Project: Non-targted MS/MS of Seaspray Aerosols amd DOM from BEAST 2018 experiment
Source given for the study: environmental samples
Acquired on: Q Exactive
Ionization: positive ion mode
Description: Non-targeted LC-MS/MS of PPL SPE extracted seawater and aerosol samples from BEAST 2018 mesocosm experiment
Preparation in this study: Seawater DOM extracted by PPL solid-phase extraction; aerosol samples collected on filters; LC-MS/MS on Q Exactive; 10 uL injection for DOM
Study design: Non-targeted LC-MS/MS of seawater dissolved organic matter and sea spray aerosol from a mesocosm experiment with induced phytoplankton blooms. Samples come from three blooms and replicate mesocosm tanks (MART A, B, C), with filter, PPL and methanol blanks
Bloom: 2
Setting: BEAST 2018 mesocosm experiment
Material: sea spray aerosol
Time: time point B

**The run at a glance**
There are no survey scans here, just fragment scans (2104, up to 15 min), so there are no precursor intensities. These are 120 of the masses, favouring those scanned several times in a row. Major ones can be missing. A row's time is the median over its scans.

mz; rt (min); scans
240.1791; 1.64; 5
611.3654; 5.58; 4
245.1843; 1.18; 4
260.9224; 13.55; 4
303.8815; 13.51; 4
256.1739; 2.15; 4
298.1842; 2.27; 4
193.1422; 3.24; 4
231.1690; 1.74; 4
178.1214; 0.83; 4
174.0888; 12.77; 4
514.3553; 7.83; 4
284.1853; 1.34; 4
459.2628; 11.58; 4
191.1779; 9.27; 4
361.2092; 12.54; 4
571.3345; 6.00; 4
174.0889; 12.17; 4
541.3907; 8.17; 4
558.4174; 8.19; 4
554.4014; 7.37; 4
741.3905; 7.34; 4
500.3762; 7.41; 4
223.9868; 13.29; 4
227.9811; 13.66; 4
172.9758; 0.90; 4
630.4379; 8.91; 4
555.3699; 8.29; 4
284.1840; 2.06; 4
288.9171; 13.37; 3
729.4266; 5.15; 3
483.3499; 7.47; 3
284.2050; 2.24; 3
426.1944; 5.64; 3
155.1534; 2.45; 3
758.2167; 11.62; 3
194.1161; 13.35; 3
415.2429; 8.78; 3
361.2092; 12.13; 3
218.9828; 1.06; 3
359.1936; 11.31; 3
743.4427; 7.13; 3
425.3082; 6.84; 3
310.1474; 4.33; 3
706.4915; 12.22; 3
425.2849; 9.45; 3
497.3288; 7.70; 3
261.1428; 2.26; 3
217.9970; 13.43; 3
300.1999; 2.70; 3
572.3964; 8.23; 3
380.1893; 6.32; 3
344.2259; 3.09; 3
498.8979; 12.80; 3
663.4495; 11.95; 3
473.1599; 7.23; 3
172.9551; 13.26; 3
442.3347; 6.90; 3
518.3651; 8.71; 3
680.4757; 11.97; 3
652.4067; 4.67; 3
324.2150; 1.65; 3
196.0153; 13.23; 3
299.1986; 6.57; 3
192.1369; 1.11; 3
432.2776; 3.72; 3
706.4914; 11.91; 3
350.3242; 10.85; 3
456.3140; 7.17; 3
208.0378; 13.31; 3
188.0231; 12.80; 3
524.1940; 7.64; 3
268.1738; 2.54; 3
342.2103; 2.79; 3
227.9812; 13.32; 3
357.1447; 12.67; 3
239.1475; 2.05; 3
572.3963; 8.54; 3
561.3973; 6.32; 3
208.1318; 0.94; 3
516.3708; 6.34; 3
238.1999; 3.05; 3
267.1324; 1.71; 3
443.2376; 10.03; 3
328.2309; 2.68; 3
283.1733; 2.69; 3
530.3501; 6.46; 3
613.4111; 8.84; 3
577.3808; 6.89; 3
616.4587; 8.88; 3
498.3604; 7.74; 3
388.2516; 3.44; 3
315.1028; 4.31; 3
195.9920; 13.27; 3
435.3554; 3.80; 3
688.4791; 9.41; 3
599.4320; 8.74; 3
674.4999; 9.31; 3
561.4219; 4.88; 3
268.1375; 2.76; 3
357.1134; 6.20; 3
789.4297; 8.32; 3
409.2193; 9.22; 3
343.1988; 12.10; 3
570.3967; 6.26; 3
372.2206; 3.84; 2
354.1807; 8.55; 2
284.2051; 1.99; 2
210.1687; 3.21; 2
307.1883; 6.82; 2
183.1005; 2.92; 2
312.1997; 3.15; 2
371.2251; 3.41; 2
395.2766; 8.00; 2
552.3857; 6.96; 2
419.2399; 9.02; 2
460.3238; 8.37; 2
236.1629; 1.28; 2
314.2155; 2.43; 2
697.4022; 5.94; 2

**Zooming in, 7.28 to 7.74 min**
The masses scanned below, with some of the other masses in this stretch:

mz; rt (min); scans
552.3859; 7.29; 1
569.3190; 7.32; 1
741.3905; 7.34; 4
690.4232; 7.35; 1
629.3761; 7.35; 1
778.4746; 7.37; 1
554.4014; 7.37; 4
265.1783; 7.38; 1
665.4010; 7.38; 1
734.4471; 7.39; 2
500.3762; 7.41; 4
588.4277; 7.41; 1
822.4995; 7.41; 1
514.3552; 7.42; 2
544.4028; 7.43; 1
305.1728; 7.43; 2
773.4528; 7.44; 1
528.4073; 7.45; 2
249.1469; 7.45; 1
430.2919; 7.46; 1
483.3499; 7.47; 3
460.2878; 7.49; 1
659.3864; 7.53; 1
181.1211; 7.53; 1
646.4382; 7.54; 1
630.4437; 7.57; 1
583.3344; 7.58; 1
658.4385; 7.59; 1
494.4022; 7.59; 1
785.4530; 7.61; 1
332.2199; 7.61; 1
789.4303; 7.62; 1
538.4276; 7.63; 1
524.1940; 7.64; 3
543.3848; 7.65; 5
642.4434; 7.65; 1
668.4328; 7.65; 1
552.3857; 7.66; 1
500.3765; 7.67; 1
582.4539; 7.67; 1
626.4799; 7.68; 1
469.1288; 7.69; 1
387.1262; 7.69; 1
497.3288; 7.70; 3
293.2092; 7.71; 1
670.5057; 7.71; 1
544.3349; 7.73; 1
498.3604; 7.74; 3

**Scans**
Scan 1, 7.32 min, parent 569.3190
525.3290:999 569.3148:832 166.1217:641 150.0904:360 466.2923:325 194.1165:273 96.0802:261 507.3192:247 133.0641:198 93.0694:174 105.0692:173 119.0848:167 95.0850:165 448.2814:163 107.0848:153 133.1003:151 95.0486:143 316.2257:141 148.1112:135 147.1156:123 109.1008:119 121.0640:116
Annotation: Precursor loses CO2 to 525.3290. Small ions: 166.1217 C10H16NO+, 150.0904 C9H12NO+, 148.1112 C10H14N+, 147.1156 C11H15+, 133.1003 C10H13+, 121.0640 C8H9O+, 119.0848 C9H11+, 109.1008 C8H13+, 107.0848 C8H11+, 105.0692 C8H9+, 96.0802 C6H10N+, 95.0850 C7H11+, 95.0486 C6H7O+, 93.0694 C7H9+. Formula candidates: C32H45N2O7+, score 0.23. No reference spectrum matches.

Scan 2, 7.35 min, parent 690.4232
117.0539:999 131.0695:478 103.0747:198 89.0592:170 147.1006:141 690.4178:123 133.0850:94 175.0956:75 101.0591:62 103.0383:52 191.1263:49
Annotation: Tentative composition C31H64NO15+. The call may need more than this one scan. (p = 0.55).
Peaks: 89.0592 C4H9O2+; 101.0591 C5H9O2+; 103.0383 C4H7O3+; 103.0747 C5H11O2+; 117.0539 C5H9O3+; 131.0695 C6H11O3+; 133.0850 C6H13O3+; 147.1006 C7H15O3+; 175.0956 C8H15O4+; 191.1263 C9H19O4+; 690.4178 precursor
Chance of each structure for C31H60O15 [M+NH4]+: O=C(O)CCCCCCCC(=O)OCCOCCOCCOCCOCCOCCOCCOCCOCCOCCOCCO (in silico): 0.10; not listed: 0.90

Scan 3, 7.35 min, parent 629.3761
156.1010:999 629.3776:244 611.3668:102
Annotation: Precursor loses H2O to 611.3668. Small ions: 156.1010 C8H14NO2+. No formula scored well. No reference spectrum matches.

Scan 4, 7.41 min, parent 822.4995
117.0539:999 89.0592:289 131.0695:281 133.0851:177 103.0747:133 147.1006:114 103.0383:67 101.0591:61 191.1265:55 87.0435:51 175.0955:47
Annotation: Small ions: 147.1006 C7H15O3+, 133.0851 C6H13O3+, 131.0695 C6H11O3+, 117.0539 C5H9O3+, 103.0747 C5H11O2+, 103.0383 C4H7O3+, 101.0591 C5H9O2+, 89.0592 C4H9O2+, 87.0435 C4H7O2+. Commonly read as 133.0851 (polyethylene glycol unit), 89.0592 (polyethylene glycol unit), though other structures fit. No formula scored well. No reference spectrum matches.

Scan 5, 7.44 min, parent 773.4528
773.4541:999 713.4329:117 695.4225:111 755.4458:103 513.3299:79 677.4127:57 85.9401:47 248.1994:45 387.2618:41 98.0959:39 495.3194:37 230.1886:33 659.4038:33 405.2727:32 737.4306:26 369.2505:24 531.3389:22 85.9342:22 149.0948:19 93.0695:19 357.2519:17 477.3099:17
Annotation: Precursor loses 2 H2O to 737.4306, C2H4O2 to 713.4329. Small ions: 149.0948 C10H13O+, 98.0959 C6H12N+, 93.0695 C7H9+. No formula scored well. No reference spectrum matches.

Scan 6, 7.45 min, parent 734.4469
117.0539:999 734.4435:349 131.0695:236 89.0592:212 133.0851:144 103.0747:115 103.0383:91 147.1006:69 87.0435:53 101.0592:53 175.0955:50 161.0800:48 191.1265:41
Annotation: Small ions: 147.1006 C7H15O3+, 133.0851 C6H13O3+, 131.0695 C6H11O3+, 117.0539 C5H9O3+, 103.0747 C5H11O2+, 103.0383 C4H7O3+, 101.0592 C5H9O2+, 89.0592 C4H9O2+, 87.0435 C4H7O2+. Commonly read as 89.0592 (polyethylene glycol unit), though other structures fit. No formula scored well. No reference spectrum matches.

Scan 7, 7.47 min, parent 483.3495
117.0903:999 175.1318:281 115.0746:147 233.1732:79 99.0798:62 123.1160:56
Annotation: [M+H]+ of C24H50O9; best candidate, uncertain: PPG (8), CC(O)COC(C)COC(C)COC(C)COC(C)COC(C)COC(C)COC(C)CO. (p = 0.63).
Peaks: 99.0798 C6H11O+; 115.0746 C6H11O2+; 117.0903 C6H13O2+; 123.1160 C9H15+; 175.1318 C9H19O3+; 233.1732 C12H25O4+
Chance of each structure for C24H50O9 [M+H]+: PPG (8), CC(O)COC(C)COC(C)COC(C)COC(C)COC(C)COC(C)COC(C)CO: 0.63; CC(O)COC(C)COC(C)COC(C)COCC(C)OCC(C)OCC(C)OCC(C)O: 0.06; OCCCOCCCOCCCOCCCOCCCOCCCOCCCOCCCO: 0.06; not listed: 0.25

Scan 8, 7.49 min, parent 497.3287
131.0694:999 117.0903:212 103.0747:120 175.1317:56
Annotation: Tentative composition C24H49O10+. (p = 0.84).
Peaks: 103.0747 C5H11O2+; 117.0903 C6H13O2+; 131.0694 C6H11O3+; 175.1317 C9H19O3+

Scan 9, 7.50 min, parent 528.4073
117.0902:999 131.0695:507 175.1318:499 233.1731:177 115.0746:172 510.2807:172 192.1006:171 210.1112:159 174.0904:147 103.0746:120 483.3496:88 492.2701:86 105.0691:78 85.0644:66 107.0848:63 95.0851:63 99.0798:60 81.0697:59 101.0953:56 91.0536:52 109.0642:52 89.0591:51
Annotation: C26H58NO9+; most likely C26H54O9 as [M+NH4]+. No structure assigned. A better scan would help confirm this. (p = 0.81).
Peaks: 81.0697 C6H9+; 85.0644 C5H9O+; 89.0591 C4H9O2+; 91.0536 C7H7+; 95.0851 C7H11+; 99.0798 C6H11O+; 101.0953 C6H13O+; 103.0746 C5H11O2+; 105.0691 C8H9+; 107.0848 C8H11+; 109.0642 C7H9O+; 115.0746 C6H11O2+; 117.0902 C6H13O2+; 131.0695 C6H11O3+; 174.0904 C11H12NO+; 175.1318 C9H19O3+; 192.1006 C11H14NO2+; 210.1112 C11H16NO3+; 233.1731 C12H25O4+; 483.3496 C24H51O9+ (C2H7N lost)
Chance of each structure for C26H54O9 [M+NH4]+: CCOCC(C)OCC(C)OCC(C)OCC(C)OCC(C)OCC(C)OCC(C)OCC(C)O: 0.19; CCOC(C)COC(C)COC(C)COC(C)COC(C)COC(C)COC(C)COC(C)CO: 0.12; not listed: 0.69

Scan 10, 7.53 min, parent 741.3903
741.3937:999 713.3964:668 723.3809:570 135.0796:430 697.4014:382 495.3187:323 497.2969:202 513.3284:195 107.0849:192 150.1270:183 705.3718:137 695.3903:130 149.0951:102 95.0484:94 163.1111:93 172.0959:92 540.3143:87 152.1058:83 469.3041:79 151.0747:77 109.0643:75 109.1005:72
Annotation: Precursor loses H2O to 723.3809, CO to 713.3964, CO2 to 697.4014. Small ions: 172.0959 C8H14NO3+, 163.1111 C11H15O+, 152.1058 C9H14NO+, 151.0747 C9H11O2+, 150.1270 C10H16N+, 149.0951 C10H13O+, 135.0796 C9H11O+, 109.1005 C8H13+, 109.0643 C7H9O+, 107.0849 C8H11+, 95.0484 C6H7O+. Formula candidates: C40H57N2O11+, score 0.42; C32H61N4O13S+, score 0.08. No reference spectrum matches.

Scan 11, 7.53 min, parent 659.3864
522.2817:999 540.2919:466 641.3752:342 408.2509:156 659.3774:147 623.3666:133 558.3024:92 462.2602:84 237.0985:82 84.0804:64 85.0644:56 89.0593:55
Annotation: Precursor loses H2O to 641.3752, 2 H2O to 623.3666. Small ions: 89.0593 C4H9O2+, 85.0644 C5H9O+, 84.0804 C5H10N+. No formula scored well. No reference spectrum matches.

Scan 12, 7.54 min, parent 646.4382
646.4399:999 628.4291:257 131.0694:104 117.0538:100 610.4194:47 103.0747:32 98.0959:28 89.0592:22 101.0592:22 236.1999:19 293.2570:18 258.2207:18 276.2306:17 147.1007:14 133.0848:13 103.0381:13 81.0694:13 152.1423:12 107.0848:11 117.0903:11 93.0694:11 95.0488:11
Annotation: Formula candidates: C36H60N3O7+, score 0.86. Top candidate: [M+H]+ of C36H59N3O7. Under C36H60N3O7+: assigned product ions: 628.4291 C36H58N3O6+, 293.2570 C18H33N2O+, 276.2306 C18H30NO+, 258.2207 C18H28N+, 236.1999 C15H26NO+, 152.1423 C10H18N+, 147.1007 C7H15O3+, 131.0694 C6H11O3+, 117.0903 C6H13O2+, 117.0538 C5H9O3+, 107.0848 C8H11+, 103.0747 C5H11O2+, 103.0381 C4H7O3+, 101.0592 C5H9O2+, 98.0959 C6H12N+, 95.0488 C6H7O+, 93.0694 C7H9+, 81.0694 C6H9+. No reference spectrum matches.

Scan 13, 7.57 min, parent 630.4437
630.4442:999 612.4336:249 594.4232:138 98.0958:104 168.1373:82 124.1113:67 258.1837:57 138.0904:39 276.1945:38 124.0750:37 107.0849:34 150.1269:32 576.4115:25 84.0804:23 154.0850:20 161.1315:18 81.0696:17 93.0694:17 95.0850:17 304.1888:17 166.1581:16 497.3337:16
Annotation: C36H60N3O6+; most likely C36H59N3O6 as [M+H]+. No structure assigned. (p = 0.88).
Peaks: 81.0696 C6H9+; 84.0804 C5H10N+; 93.0694 C7H9+; 95.0850 C7H11+; 98.0958 C6H12N+; 107.0849 C8H11+; 124.0750 C7H10NO+; 124.1113 C8H14N+; 138.0904 C8H12NO+; 150.1269 C10H16N+; 154.0850 C8H12NO2+; 161.1315 C12H17+; 166.1581 C11H20N+; 168.1373 C10H18NO+; 258.1837 C17H24NO+; 276.1945 C17H26NO2+; 304.1888 C18H26NO3+; 497.3337 C30H45N2O4+ (C6H15NO2 lost); 576.4115 C36H54N3O3+ (3 H2O lost); 594.4232 C36H56N3O4+ (2 H2O lost); 612.4336 C36H58N3O5+ (H2O lost); 630.4442 precursor

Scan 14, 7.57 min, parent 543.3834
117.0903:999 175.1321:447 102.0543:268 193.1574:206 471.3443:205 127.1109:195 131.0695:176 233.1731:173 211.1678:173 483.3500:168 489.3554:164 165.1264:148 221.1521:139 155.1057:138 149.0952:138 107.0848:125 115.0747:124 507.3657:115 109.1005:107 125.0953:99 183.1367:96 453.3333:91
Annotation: Small ions: 165.1264 C11H17O+, 155.1057 C9H15O2+, 149.0952 C10H13O+, 131.0695 C6H11O3+, 127.1109 C8H15O+, 125.0953 C8H13O+, 117.0903 C6H13O2+, 115.0747 C6H11O2+, 109.1005 C8H13+, 107.0848 C8H11+, 102.0543 C4H8NO2+. No formula scored well. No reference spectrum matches.

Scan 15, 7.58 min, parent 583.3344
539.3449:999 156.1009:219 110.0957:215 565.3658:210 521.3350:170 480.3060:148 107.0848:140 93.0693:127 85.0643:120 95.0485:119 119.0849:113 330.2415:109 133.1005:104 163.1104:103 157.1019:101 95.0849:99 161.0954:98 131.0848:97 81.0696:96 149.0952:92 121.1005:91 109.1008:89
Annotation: C33H47N2O7+; most likely C33H46N2O7 as [M+H]+. No structure assigned. (p = 0.73).
Peaks: 81.0696 C6H9+; 85.0643 C5H9O+; 93.0693 C7H9+; 95.0485 C6H7O+; 95.0849 C7H11+; 107.0848 C8H11+; 109.1008 C8H13+; 110.0957 C7H12N+; 119.0849 C9H11+; 121.1005 C9H13+; 131.0848 C10H11+; 133.1005 C10H13+; 149.0952 C10H13O+; 156.1009 C8H14NO2+; 161.0954 C11H13O+; 163.1104 C11H15O+; 480.3060 C27H44O7+•; 521.3350 C32H45N2O4+ (CH2O3 lost); 539.3449 C32H47N2O5+ (CO2 lost)

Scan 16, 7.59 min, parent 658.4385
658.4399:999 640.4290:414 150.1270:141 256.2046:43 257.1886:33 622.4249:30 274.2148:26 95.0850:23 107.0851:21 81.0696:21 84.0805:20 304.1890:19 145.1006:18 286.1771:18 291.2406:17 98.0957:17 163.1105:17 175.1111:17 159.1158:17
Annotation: Tentative composition C37H60N3O7+. (p = 0.51).
Peaks: 81.0696 C6H9+; 84.0805 C5H10N+; 95.0850 C7H11+; 98.0957 C6H12N+; 107.0851 C8H11+; 145.1006 C11H13+; 150.1270 C10H16N+; 159.1158 C12H15+; 163.1105 C11H15O+; 175.1111 C12H15O+; 256.2046 C18H26N+; 257.1886 C18H25O+; 274.2148 C18H28NO+; 291.2406 C18H31N2O+; 304.1890 C18H26NO3+; 640.4290 C37H58N3O6+ (H2O lost); 658.4399 precursor

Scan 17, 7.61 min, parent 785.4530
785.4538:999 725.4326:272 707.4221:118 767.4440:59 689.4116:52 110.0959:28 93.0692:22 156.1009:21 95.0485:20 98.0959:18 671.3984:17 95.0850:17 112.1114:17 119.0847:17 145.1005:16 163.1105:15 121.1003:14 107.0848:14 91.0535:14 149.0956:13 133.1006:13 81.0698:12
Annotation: Precursor loses H2O to 767.4440, C2H4O2 to 725.4326. Small ions: 163.1105 C11H15O+, 156.1009 C8H14NO2+, 145.1005 C11H13+, 121.1003 C9H13+, 119.0847 C9H11+, 112.1114 C7H14N+, 110.0959 C7H12N+, 107.0848 C8H11+, 98.0959 C6H12N+, 95.0850 C7H11+, 95.0485 C6H7O+, 93.0692 C7H9+, 91.0535 C7H7+. No formula scored well. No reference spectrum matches.

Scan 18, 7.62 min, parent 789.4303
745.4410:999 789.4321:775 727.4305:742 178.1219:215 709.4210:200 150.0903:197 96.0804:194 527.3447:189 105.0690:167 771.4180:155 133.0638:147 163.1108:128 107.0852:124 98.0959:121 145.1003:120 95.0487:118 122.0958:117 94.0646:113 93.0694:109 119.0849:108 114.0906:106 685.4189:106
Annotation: Precursor loses CO2 to 745.4410. Small ions: 163.1108 C11H15O+, 150.0903 C9H12NO+, 145.1003 C11H13+, 122.0958 C8H12N+, 119.0849 C9H11+, 114.0906 C6H12NO+, 107.0852 C8H11+, 105.0690 C8H9+, 98.0959 C6H12N+, 96.0804 C6H10N+, 95.0487 C6H7O+, 94.0646 C6H8N+, 93.0694 C7H9+. No formula scored well. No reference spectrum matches.

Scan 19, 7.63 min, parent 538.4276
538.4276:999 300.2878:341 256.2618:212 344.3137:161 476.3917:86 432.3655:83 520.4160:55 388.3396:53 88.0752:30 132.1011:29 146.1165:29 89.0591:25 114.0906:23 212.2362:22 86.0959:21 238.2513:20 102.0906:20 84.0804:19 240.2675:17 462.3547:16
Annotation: Tentative composition C28H60NO8+. (p = 0.69).
Peaks: 84.0804 C5H10N+; 86.0959 C5H12N+; 88.0752 C4H10NO+; 102.0906 C5H12NO+; 114.0906 C6H12NO+; 132.1011 C6H14NO2+; 146.1165 C7H16NO2+; 212.2362 C14H30N+; 238.2513 C16H32N+; 240.2675 C16H34N+; 256.2618 C16H34NO+; 300.2878 C18H38NO2+; 344.3137 C20H42NO3+ (C8H18O5 lost); 388.3396 C22H46NO4+ (C6H14O4 lost); 432.3655 C24H50NO5+ (C4H10O3 lost); 476.3917 C26H54NO6+ (C2H6O2 lost); 520.4160 C28H58NO7+ (H2O lost); 538.4276 precursor
Chance of each structure for C28H59NO8 [M+H]+: CCCCCCCCCCCCN(CCOCCOCCOCCO)CCOCCOCCOCCO: 0.20; CCCCCCCCCCCCN(CCOCCO)CCOCCOCCOCCOCCOCCO (in silico): 0.06; not listed: 0.74

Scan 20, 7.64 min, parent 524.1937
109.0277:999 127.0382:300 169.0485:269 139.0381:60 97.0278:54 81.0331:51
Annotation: Tentatively CC(=O)OCC(COC(C)=O)OC1OC(COC(C)=O)C(OC(C)=O)C(OC(C)=O)C1OC(C)=O or a related isomer (C21H30O14, [M+NH4]+). (p = 0.52). Likely class: Carboxylic acids and derivatives.
Peaks: 81.0331 C5H5O+; 97.0278 C5H5O2+; 109.0277 C6H5O2+; 127.0382 C6H7O3+; 139.0381 C7H7O3+; 169.0485 C8H9O4+
Chance of each structure for C21H30O14 [M+NH4]+: CC(=O)OCC(COC(C)=O)OC1OC(COC(C)=O)C(OC(C)=O)C(OC(C)=O)C1OC(C)=O: 0.24; CC(=O)OCC(COC1OC(COC(C)=O)C(OC(C)=O)C(OC(C)=O)C1OC(C)=O)OC(C)=O: 0.12; not listed: 0.64

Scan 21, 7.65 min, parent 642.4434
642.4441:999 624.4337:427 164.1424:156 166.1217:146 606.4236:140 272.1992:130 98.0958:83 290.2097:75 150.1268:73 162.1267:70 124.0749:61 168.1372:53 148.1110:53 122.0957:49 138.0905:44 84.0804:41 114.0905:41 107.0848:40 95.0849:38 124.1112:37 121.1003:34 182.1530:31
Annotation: Tentative composition C37H60N3O6+. (p = 0.54).
Peaks: 84.0804 C5H10N+; 95.0849 C7H11+; 98.0958 C6H12N+; 107.0848 C8H11+; 114.0905 C6H12NO+; 121.1003 C9H13+; 122.0957 C8H12N+; 124.0749 C7H10NO+; 124.1112 C8H14N+; 138.0905 C8H12NO+; 148.1110 C10H14N+; 150.1268 C10H16N+; 162.1267 C11H16N+; 164.1424 C11H18N+; 166.1217 C10H16NO+; 168.1372 C10H18NO+; 182.1530 C11H20NO+; 272.1992 C18H26NO+; 290.2097 C18H28NO2+; 606.4236 C37H56N3O4+ (2 H2O lost); 624.4337 C37H58N3O5+ (H2O lost); 642.4441 precursor

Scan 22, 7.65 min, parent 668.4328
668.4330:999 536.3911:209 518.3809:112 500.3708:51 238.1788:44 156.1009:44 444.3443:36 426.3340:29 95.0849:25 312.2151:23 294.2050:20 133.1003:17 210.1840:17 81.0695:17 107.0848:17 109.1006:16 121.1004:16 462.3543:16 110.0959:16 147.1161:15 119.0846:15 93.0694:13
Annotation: Tentative composition C36H62NO10+. (p = 0.75).
Peaks: 81.0695 C6H9+; 93.0694 C7H9+; 95.0849 C7H11+; 107.0848 C8H11+; 109.1006 C8H13+; 110.0959 C7H12N+; 119.0846 C9H11+; 121.1004 C9H13+; 133.1003 C10H13+; 147.1161 C11H15+; 156.1009 C8H14NO2+; 210.1840 C13H24NO+; 238.1788 C14H24NO2+; 294.2050 C17H28NO3+; 312.2151 C17H30NO4+; 426.3340 C28H44NO2+; 444.3443 C28H46NO3+; 462.3543 C28H48NO4+; 500.3708 C31H50NO4+ (C5H12O6 lost); 518.3809 C31H52NO5+ (C5H10O5 lost); 536.3911 C31H54NO6+ (C5H8O4 lost); 668.4330 precursor

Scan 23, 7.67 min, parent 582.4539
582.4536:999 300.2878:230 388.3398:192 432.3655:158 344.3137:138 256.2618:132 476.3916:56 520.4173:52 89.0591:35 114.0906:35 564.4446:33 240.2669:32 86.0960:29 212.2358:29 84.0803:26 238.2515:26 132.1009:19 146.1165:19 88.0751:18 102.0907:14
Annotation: Formula candidates: C30H64NO9+, score 0.89. Top candidate: [M+H]+ of C30H63NO9. Under C30H64NO9+: assigned product ions: 564.4446 C30H62NO8+, 520.4173 C28H58NO7+, 476.3916 C26H54NO6+, 432.3655 C24H50NO5+, 388.3398 C22H46NO4+, 344.3137 C20H42NO3+, 300.2878 C18H38NO2+, 256.2618 C16H34NO+, 240.2669 C16H34N+, 238.2515 C16H32N+, 212.2358 C14H30N+, 146.1165 C7H16NO2+, 132.1009 C6H14NO2+, 114.0906 C6H12NO+, 102.0907 C5H12NO+, 89.0591 C4H9O2+, 88.0751 C4H10NO+, 86.0960 C5H12N+, 84.0803 C5H10N+. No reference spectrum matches.

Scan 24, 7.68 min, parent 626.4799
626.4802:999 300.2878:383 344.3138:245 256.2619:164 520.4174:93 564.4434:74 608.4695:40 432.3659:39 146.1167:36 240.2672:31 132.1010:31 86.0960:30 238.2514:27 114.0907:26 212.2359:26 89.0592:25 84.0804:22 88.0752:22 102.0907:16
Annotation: Tentative composition C32H68NO10+. (p = 0.70).
Peaks: 84.0804 C5H10N+; 86.0960 C5H12N+; 88.0752 C4H10NO+; 89.0592 C4H9O2+; 102.0907 C5H12NO+; 114.0907 C6H12NO+; 132.1010 C6H14NO2+; 146.1167 C7H16NO2+; 212.2359 C14H30N+; 238.2514 C16H32N+; 240.2672 C16H34N+; 256.2619 C16H34NO+; 300.2878 C18H38NO2+; 344.3138 C20H42NO3+; 432.3659 C24H50NO5+ (C8H18O5 lost); 520.4174 C28H58NO7+ (C4H10O3 lost); 564.4434 C30H62NO8+ (C2H6O2 lost); 608.4695 C32H66NO9+ (H2O lost); 626.4802 precursor
Chance of each structure for C32H67NO10 [M+H]+: CCCCCCCCCCCCN(CCOCCO)CCOCCOCCOCCOCCOCCOCCOCCO (in silico): 0.14; not listed: 0.86

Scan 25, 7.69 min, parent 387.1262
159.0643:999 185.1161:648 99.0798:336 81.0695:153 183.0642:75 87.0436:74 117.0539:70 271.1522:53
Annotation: Tentative composition C17H23O10+. A better scan would help confirm this. (p = 0.78).
Peaks: 81.0695 C6H9+; 87.0436 C4H7O2+; 99.0798 C6H11O+; 117.0539 C5H9O3+; 159.0643 C7H11O4+; 183.0642 C9H11O4+; 185.1161 C10H17O3+; 271.1522 C14H23O5+ (C3O5 lost)

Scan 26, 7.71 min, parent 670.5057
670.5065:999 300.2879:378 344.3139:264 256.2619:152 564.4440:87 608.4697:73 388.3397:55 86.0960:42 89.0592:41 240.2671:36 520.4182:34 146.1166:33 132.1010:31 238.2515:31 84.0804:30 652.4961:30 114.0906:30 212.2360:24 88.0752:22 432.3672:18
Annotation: C34H72NO11+; most likely C34H71NO11 as [M+H]+. No structure assigned. (p = 0.74).
Peaks: 84.0804 C5H10N+; 86.0960 C5H12N+; 88.0752 C4H10NO+; 89.0592 C4H9O2+; 114.0906 C6H12NO+; 132.1010 C6H14NO2+; 146.1166 C7H16NO2+; 212.2360 C14H30N+; 238.2515 C16H32N+; 240.2671 C16H34N+; 256.2619 C16H34NO+; 300.2879 C18H38NO2+; 344.3139 C20H42NO3+; 388.3397 C22H46NO4+; 520.4182 C28H58NO7+ (C6H14O4 lost); 564.4440 C30H62NO8+ (C4H10O3 lost); 608.4697 C32H66NO9+ (C2H6O2 lost); 652.4961 C34H70NO10+ (H2O lost); 670.5065 precursor
Chance of each structure for C34H71NO11 [M+H]+: CCCCCCCCCCCCN(CCOCCO)CCOCCOCCOCCOCCOCCOCCOCCOCCO (in silico): 0.09; CCCCCCCCCCCCN(CCOCCOCCO)CCOCCOCCOCCOCCOCCOCCOCCO (in silico): 0.08; not listed: 0.83

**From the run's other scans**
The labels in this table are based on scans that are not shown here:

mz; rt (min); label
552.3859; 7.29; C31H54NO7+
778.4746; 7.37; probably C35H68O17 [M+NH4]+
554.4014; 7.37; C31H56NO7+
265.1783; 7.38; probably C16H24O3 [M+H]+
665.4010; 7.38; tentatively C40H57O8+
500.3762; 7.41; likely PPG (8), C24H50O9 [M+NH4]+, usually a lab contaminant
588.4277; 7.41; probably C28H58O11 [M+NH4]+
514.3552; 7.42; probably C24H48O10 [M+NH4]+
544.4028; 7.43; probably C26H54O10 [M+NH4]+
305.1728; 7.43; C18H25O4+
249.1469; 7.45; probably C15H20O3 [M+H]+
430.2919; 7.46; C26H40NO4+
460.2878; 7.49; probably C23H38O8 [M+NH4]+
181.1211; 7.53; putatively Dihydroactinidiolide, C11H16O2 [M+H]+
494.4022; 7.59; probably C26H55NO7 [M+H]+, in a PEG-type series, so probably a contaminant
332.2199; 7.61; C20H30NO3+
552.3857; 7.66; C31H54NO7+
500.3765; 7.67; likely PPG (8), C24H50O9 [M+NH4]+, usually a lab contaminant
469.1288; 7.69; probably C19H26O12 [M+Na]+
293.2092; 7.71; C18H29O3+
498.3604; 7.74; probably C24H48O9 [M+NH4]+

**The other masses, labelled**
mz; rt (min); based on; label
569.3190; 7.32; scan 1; unlabelled
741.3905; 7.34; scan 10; unlabelled
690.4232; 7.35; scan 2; tentatively C31H64NO15+
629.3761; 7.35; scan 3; unlabelled
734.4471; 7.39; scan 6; unlabelled
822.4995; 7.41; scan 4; unlabelled
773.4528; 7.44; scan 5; unlabelled
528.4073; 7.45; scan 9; probably C26H54O9 [M+NH4]+
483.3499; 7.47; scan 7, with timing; probably [M+H]+ of the molecule that gives 500.3762 (likely PPG (8)), usually a lab contaminant
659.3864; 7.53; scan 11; unlabelled
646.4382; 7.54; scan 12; unlabelled
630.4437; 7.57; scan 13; probably C36H59N3O6 [M+H]+
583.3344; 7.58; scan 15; probably C33H46N2O7 [M+H]+
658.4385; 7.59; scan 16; tentatively C37H60N3O7+
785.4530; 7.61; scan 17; unlabelled
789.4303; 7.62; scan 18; unlabelled
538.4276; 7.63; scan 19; tentatively C28H60NO8+, in a PEG-type series, so probably a contaminant
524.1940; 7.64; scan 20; tentatively CC(=O)OCC(COC(C)=O)OC1OC(COC(C)=O)C(OC(C)=O)C(OC(C)=O)C1OC(C)=O or an isomer, C21H30O14 [M+NH4]+
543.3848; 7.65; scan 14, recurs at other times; unlabelled (perhaps background, or a peak's tail)
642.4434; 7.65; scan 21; tentatively C37H60N3O6+
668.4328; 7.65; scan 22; tentatively C36H62NO10+
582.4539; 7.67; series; likely an ethoxylated polymer, one of a series 44.026 Da apart in neutral mass
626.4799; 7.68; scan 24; tentatively C32H68NO10+, in a PEG-type series, so probably a contaminant
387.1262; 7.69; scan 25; tentatively C17H23O10+
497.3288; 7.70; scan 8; tentatively C24H49O10+
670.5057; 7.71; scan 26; probably C34H71NO11 [M+H]+, in a PEG-type series, so probably a contaminant
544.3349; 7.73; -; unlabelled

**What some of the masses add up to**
- At 7.41 min, 2 masses probably come from one molecule, likely PPG (8) (C24H50O9), usually a lab contaminant: 500.3762 [M+NH4]+ and 483.3499 [M+H]+.